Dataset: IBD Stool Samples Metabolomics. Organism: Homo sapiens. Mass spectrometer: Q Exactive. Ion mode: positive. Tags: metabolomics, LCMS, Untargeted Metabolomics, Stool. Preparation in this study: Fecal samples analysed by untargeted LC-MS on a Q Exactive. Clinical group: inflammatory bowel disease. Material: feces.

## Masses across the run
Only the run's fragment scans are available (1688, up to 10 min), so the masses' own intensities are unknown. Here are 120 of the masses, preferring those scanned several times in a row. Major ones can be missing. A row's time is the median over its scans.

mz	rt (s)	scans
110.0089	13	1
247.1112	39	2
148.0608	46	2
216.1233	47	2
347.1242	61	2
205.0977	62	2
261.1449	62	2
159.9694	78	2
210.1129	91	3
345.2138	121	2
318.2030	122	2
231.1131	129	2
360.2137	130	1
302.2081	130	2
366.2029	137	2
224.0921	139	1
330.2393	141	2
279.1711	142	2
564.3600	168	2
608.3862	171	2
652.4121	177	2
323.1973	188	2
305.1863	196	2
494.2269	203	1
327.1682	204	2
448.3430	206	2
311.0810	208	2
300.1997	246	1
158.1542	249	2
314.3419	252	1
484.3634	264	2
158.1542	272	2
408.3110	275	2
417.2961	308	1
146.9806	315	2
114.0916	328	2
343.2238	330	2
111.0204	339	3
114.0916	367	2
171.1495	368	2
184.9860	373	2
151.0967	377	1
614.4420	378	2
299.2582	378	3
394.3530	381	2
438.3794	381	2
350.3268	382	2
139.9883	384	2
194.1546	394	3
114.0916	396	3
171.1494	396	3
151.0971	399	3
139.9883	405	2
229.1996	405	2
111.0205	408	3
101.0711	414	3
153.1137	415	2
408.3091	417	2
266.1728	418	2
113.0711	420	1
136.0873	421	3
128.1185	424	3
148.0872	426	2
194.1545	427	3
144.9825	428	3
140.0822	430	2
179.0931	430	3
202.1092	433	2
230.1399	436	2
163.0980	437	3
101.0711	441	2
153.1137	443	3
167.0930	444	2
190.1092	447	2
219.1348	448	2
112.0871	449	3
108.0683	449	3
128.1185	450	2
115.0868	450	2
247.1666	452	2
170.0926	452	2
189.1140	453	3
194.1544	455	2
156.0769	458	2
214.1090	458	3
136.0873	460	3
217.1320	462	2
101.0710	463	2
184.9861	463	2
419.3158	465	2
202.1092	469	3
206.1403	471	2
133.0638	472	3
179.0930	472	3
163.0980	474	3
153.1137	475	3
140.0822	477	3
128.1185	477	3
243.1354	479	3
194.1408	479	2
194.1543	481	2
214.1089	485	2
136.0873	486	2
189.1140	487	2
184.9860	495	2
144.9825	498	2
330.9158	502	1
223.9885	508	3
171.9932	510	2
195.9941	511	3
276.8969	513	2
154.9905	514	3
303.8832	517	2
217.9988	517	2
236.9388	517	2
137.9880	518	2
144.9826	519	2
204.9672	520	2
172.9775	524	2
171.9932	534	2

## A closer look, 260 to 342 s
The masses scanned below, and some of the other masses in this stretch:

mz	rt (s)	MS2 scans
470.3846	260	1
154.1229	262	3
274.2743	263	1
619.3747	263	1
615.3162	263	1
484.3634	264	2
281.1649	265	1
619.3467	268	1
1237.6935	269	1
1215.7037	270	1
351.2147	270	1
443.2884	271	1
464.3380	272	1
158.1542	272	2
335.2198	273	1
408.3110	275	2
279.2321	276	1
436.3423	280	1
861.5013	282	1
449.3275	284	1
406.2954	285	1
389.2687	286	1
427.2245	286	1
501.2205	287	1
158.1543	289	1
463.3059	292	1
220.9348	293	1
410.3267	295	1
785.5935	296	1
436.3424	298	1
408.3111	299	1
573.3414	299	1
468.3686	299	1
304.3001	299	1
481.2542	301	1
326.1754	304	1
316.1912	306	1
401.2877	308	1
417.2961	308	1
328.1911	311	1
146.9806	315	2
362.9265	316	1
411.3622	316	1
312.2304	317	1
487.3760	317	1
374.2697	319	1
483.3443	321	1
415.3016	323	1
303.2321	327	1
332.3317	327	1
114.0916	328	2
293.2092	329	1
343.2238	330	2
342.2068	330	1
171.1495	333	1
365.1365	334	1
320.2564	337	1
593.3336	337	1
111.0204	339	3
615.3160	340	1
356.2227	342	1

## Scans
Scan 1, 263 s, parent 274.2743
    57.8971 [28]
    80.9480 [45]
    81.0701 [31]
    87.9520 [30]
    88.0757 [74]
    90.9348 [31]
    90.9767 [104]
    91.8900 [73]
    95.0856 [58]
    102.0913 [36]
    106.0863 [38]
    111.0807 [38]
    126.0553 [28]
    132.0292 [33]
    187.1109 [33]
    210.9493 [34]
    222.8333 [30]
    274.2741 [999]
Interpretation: Tentative composition C16H36NO2+.

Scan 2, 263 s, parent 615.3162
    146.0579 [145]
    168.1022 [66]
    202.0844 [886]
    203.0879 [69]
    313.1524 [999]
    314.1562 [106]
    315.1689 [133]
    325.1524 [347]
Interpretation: [M+Na]+ of C33H44N4O6, probably Urobilinogen, CCC1=C(C)C(Cc2[nH]c(Cc3[nH]c(CC4NC(=O)C(C)=C4CC)c(C)c3CCC(=O)O)c(CCC(=O)O)c2C)NC1=O. Class: Tetrapyrroles and derivatives.
Chance of each structure for C33H44N4O6 [M+Na]+: Urobilinogen, CCC1=C(C)C(Cc2[nH]c(Cc3[nH]c(CC4NC(=O)C(C)=C4CC)c(C)c3CCC(=O)O)c(CCC(=O)O)c2C)NC1=O (0.72); CCC1=C(C)C(Cc2[nH]c(Cc3[nH]c(CC4NC(=O)C(CC)=C4C)c(C)c3CCC(=O)O)c(CCC(=O)O)c2C)NC1=O (0.08); something else (0.20)

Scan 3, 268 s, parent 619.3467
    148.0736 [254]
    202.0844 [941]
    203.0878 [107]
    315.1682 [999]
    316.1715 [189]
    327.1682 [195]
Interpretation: [M+Na]+ of C33H48N4O6, probably Stercobilinogen, CCC1C(=O)NC(Cc2[nH]c(Cc3[nH]c(CC4NC(=O)C(C)C4CC)c(C)c3CCC(=O)O)c(CCC(=O)O)c2C)C1C.
Chance of each structure for C33H48N4O6 [M+Na]+: Stercobilinogen, CCC1C(=O)NC(Cc2[nH]c(Cc3[nH]c(CC4NC(=O)C(C)C4CC)c(C)c3CCC(=O)O)c(CCC(=O)O)c2C)C1C (0.77); something else (0.23)

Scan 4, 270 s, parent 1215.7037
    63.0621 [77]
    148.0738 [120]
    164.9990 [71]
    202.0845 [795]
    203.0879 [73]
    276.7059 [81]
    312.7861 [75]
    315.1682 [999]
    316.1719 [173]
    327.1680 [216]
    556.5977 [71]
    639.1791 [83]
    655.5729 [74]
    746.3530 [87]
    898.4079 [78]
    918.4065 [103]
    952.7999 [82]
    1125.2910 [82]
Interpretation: Comes out with scan 3, and the two masses fit one molecule, C33H48N4O6, as [M+Na]+ there and [2M+Na]+ here. That would make the ion C66H96N8NaO12+.

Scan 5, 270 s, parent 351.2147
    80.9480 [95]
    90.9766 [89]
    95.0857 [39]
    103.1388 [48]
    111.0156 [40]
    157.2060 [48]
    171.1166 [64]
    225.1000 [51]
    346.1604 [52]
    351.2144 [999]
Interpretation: Tentative composition C18H32NaO5+. Another ion of the same compound would help confirm this.

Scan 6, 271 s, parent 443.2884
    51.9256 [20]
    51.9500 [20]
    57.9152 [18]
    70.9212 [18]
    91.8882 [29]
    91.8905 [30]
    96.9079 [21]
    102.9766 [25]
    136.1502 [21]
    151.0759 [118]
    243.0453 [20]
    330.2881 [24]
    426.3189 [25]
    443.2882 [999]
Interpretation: Tentative composition C24H40N2NaO4+. Another ion of the same compound would help confirm this.

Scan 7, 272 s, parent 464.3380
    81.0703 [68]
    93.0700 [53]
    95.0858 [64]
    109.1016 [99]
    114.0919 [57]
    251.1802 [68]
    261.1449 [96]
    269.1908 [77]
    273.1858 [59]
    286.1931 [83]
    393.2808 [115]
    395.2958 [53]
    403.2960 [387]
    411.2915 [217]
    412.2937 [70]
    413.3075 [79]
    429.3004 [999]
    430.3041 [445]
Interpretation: Mass differences fit H2O + NH3 to 429.3004. Ion C27H46NO5+, likely [M+NH4]+ of C27H42O5; structure open. Class: Steroids and steroid derivatives.

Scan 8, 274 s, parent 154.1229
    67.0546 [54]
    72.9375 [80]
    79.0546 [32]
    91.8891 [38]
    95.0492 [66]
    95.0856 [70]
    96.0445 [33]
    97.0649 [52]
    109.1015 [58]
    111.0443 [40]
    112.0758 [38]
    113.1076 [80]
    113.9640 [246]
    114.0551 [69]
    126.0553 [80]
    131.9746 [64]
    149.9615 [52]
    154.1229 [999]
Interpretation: Mass differences fit C3H6 to 112.0758, CH3NO to 109.1015, C3H9N to 95.0492. Fragment formulas: 95.0856 C7H11+, 95.0492 C6H7O+. Tentative composition C9H16NO+.

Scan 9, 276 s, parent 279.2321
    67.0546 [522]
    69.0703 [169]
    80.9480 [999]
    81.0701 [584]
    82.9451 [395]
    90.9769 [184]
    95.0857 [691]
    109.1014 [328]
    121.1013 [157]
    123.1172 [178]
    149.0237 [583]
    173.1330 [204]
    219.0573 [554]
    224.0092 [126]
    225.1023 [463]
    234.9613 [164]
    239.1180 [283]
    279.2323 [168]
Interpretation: Composition C18H31O2+; not identified further.

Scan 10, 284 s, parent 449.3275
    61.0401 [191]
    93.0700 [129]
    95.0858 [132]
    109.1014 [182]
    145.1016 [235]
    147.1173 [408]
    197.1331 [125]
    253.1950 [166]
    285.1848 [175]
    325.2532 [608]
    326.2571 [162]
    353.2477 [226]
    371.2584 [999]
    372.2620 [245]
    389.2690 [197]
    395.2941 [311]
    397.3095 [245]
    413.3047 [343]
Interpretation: Tentative composition C27H45O5+.

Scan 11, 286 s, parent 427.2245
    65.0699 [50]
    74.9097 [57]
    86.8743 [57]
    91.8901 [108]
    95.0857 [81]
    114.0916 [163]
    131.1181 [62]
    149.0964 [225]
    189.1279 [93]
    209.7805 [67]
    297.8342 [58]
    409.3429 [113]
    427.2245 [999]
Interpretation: Tentative composition C24H36KO4+. Another ion of the same compound would help confirm this.

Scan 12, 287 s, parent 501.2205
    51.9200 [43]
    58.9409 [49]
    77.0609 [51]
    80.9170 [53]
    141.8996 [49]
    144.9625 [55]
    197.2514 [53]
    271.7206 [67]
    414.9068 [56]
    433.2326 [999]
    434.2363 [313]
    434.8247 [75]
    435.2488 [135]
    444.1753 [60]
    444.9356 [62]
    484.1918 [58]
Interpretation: Formula candidates: C30H33N2O3S+ 0.35. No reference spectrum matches.

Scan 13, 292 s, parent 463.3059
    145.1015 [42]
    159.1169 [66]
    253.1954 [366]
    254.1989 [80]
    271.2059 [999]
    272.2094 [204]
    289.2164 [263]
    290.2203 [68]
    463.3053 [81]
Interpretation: Ion C27H43O6+, likely [M+H]+ of C27H42O6; structure open.

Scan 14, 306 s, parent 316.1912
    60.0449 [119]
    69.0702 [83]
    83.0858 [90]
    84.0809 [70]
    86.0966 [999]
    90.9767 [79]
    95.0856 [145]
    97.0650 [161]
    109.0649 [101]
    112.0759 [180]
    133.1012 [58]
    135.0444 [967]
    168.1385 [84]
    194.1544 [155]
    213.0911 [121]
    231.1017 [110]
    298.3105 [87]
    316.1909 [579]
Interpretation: [M+H]+ of C19H25NO3, probably piperettine, O=C(CCCCC=Cc1ccc2c(c1)OCO2)N1CCCCC1.
Chance of each structure for C19H25NO3 [M+H]+: piperettine, O=C(CCCCC=Cc1ccc2c(c1)OCO2)N1CCCCC1 (0.76); something else (0.24)

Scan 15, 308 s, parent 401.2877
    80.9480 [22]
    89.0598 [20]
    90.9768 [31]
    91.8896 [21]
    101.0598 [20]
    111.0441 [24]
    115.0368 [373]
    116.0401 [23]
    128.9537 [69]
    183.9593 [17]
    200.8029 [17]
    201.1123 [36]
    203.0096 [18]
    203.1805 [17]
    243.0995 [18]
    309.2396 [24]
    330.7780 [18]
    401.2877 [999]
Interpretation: Ion C20H42NaO6+, likely [M+Na]+ of C20H42O6; structure open. Another ion of the same compound would help confirm this.

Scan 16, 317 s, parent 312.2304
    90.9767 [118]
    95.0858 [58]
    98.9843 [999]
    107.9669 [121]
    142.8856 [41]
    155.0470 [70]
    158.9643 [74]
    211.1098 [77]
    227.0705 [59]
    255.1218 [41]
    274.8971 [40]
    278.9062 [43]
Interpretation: Fragment formulas: 211.1098 C8H20O4P+, 155.0470 C4H12O4P+, 98.9843 H4O4P+, 95.0858 C7H11+. Ion C14H35NO4P+, likely [M+NH4]+ of C14H31O4P; structure open.
Chance of each structure for C14H31O4P [M+NH4]+: dibutyl hexyl phosphate, CCCCCCOP(=O)(OCCCC)OCCCC (0.27); something else (0.73)

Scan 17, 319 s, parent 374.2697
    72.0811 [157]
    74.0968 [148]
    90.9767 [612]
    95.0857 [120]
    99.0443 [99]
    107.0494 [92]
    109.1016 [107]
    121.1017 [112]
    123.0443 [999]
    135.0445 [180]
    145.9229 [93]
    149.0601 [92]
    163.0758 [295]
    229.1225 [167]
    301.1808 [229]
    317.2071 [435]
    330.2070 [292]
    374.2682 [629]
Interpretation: Fragment formulas: 163.0758 C10H11O2+, 123.0443 C7H7O2+. Ion C23H36NO3+, likely [M+H]+ of C23H35NO3; structure open.

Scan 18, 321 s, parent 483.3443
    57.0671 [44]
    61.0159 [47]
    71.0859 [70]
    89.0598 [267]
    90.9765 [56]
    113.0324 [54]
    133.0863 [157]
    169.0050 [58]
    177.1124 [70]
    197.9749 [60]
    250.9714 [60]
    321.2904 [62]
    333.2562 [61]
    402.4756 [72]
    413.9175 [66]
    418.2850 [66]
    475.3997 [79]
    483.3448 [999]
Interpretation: Tentative composition C29H48NaO4+. Another ion of the same compound would help confirm this.

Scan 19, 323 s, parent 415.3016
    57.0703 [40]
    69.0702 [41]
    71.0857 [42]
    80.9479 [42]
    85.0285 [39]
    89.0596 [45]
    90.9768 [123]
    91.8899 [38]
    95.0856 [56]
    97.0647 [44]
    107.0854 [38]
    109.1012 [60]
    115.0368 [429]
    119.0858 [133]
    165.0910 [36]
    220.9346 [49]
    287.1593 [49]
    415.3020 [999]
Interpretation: By mass alone: 119.0858 C9H11+, 109.1012 C8H13+, 97.0647 C6H9O+, 95.0856 C7H11+, 89.0596 C4H9O2+. No confident formula. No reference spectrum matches.

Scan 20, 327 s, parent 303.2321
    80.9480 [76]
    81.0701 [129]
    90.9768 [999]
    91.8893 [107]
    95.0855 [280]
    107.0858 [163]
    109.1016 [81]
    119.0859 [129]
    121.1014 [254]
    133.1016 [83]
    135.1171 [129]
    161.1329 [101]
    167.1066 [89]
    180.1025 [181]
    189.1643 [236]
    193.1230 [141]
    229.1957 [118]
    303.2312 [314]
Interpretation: Composition C20H31O2+; not identified further.

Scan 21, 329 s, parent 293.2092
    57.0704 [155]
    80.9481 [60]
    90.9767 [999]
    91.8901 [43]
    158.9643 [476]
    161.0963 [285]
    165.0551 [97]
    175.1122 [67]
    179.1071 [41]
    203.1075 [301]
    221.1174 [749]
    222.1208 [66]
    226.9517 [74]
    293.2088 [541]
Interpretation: Tentative composition C16H30NaO3+. Another ion of the same compound would help confirm this. Much of the strong signal is not assigned to this ion.

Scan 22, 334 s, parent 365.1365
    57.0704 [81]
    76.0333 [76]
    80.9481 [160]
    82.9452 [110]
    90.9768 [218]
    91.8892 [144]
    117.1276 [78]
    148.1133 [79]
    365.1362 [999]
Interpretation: Composition C20H22NaO5+; not identified further. Another ion of the same compound would help confirm this.

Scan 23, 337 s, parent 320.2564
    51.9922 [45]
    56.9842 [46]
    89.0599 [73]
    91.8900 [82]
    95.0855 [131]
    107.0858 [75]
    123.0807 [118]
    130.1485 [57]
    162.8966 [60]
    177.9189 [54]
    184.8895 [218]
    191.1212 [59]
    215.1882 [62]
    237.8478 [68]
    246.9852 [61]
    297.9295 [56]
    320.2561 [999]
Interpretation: Composition C18H35NNaO2+; not identified further. Another ion of the same compound would help confirm this.

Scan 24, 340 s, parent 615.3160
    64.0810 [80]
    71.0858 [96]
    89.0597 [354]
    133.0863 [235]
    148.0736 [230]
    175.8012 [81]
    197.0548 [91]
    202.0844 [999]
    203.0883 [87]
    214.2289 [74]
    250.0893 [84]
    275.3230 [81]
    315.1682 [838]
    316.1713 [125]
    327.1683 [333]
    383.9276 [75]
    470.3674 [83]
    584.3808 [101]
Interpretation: Tentative composition C33H44N4NaO6+.
Chance of each structure for C33H44N4O6 [M+Na]+: CCC1=C(C)C(Cc2[nH]c(Cc3[nH]c(CC4NC(=O)C(C)C4CC)c(C)c3CCC(=O)O)c(CCC(=O)O)c2C)=NC1=O (0.12); something else (0.88)

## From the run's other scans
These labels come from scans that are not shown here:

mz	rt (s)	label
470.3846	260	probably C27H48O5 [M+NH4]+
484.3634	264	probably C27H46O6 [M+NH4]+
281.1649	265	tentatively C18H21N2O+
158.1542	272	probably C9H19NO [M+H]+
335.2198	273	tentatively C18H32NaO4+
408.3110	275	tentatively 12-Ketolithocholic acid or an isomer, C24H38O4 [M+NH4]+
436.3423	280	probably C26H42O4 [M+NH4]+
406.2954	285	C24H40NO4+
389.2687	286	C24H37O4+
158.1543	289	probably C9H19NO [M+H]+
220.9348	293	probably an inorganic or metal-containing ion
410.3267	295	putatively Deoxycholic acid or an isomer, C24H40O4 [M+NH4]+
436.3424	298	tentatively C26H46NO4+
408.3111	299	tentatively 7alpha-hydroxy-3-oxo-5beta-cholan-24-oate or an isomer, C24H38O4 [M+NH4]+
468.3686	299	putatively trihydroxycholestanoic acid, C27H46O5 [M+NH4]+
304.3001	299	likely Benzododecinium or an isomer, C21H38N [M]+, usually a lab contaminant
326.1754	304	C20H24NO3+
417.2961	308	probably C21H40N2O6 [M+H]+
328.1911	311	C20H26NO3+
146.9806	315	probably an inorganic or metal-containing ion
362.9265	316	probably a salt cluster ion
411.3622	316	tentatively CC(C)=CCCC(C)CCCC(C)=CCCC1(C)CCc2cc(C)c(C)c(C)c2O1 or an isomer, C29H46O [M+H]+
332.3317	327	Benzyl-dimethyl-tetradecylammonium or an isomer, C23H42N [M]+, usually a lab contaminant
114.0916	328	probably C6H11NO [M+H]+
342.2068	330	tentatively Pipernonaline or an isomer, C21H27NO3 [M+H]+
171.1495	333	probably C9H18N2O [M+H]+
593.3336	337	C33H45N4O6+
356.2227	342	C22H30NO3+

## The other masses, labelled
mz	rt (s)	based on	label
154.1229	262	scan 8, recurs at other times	tentatively C9H16NO+ (perhaps background, or a peak's tail)
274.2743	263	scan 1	tentatively C16H36NO2+
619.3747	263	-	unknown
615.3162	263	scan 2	likely Urobilinogen, C33H44N4O6 [M+Na]+
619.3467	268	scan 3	likely Stercobilinogen, C33H48N4O6 [M+Na]+
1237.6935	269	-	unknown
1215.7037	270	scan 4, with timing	probably [2M+Na]+ of the molecule that gives 619.3467 (likely Stercobilinogen)
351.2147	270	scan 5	tentatively C18H32NaO5+
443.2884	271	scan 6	tentatively C24H40N2NaO4+
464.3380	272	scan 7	probably C27H42O5 [M+NH4]+
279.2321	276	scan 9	probably C18H31O2+
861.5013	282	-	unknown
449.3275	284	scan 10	tentatively C27H45O5+
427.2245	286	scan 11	tentatively C24H36KO4+
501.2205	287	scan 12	unknown
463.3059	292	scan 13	probably C27H42O6 [M+H]+
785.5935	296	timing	probably [2M+H]+ of the molecule that gives 410.3267 (putatively Deoxycholic acid or an isomer)
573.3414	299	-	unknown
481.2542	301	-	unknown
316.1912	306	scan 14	likely piperettine, C19H25NO3 [M+H]+
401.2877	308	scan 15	probably C20H42O6 [M+Na]+
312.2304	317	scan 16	probably C14H31O4P [M+NH4]+
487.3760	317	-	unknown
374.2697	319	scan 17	probably C23H35NO3 [M+H]+
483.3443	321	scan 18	tentatively C29H48NaO4+
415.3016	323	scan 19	unknown
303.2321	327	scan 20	C20H31O2+
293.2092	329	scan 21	tentatively C16H30NaO3+ (the spectrum may be mixed)
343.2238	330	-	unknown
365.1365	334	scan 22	probably C20H22NaO5+
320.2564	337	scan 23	probably C18H35NNaO2+
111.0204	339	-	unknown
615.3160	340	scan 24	tentatively C33H44N4NaO6+

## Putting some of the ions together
- At 268 s, 2 masses probably come from one molecule, likely Stercobilinogen (C33H48N4O6): 619.3467 [M+Na]+ and 1215.7037 [2M+Na]+.
- At 295 s, 2 masses probably come from one molecule, putatively Deoxycholic acid or an isomer (C24H40O4): 410.3267 [M+NH4]+ and 785.5935 [2M+H]+.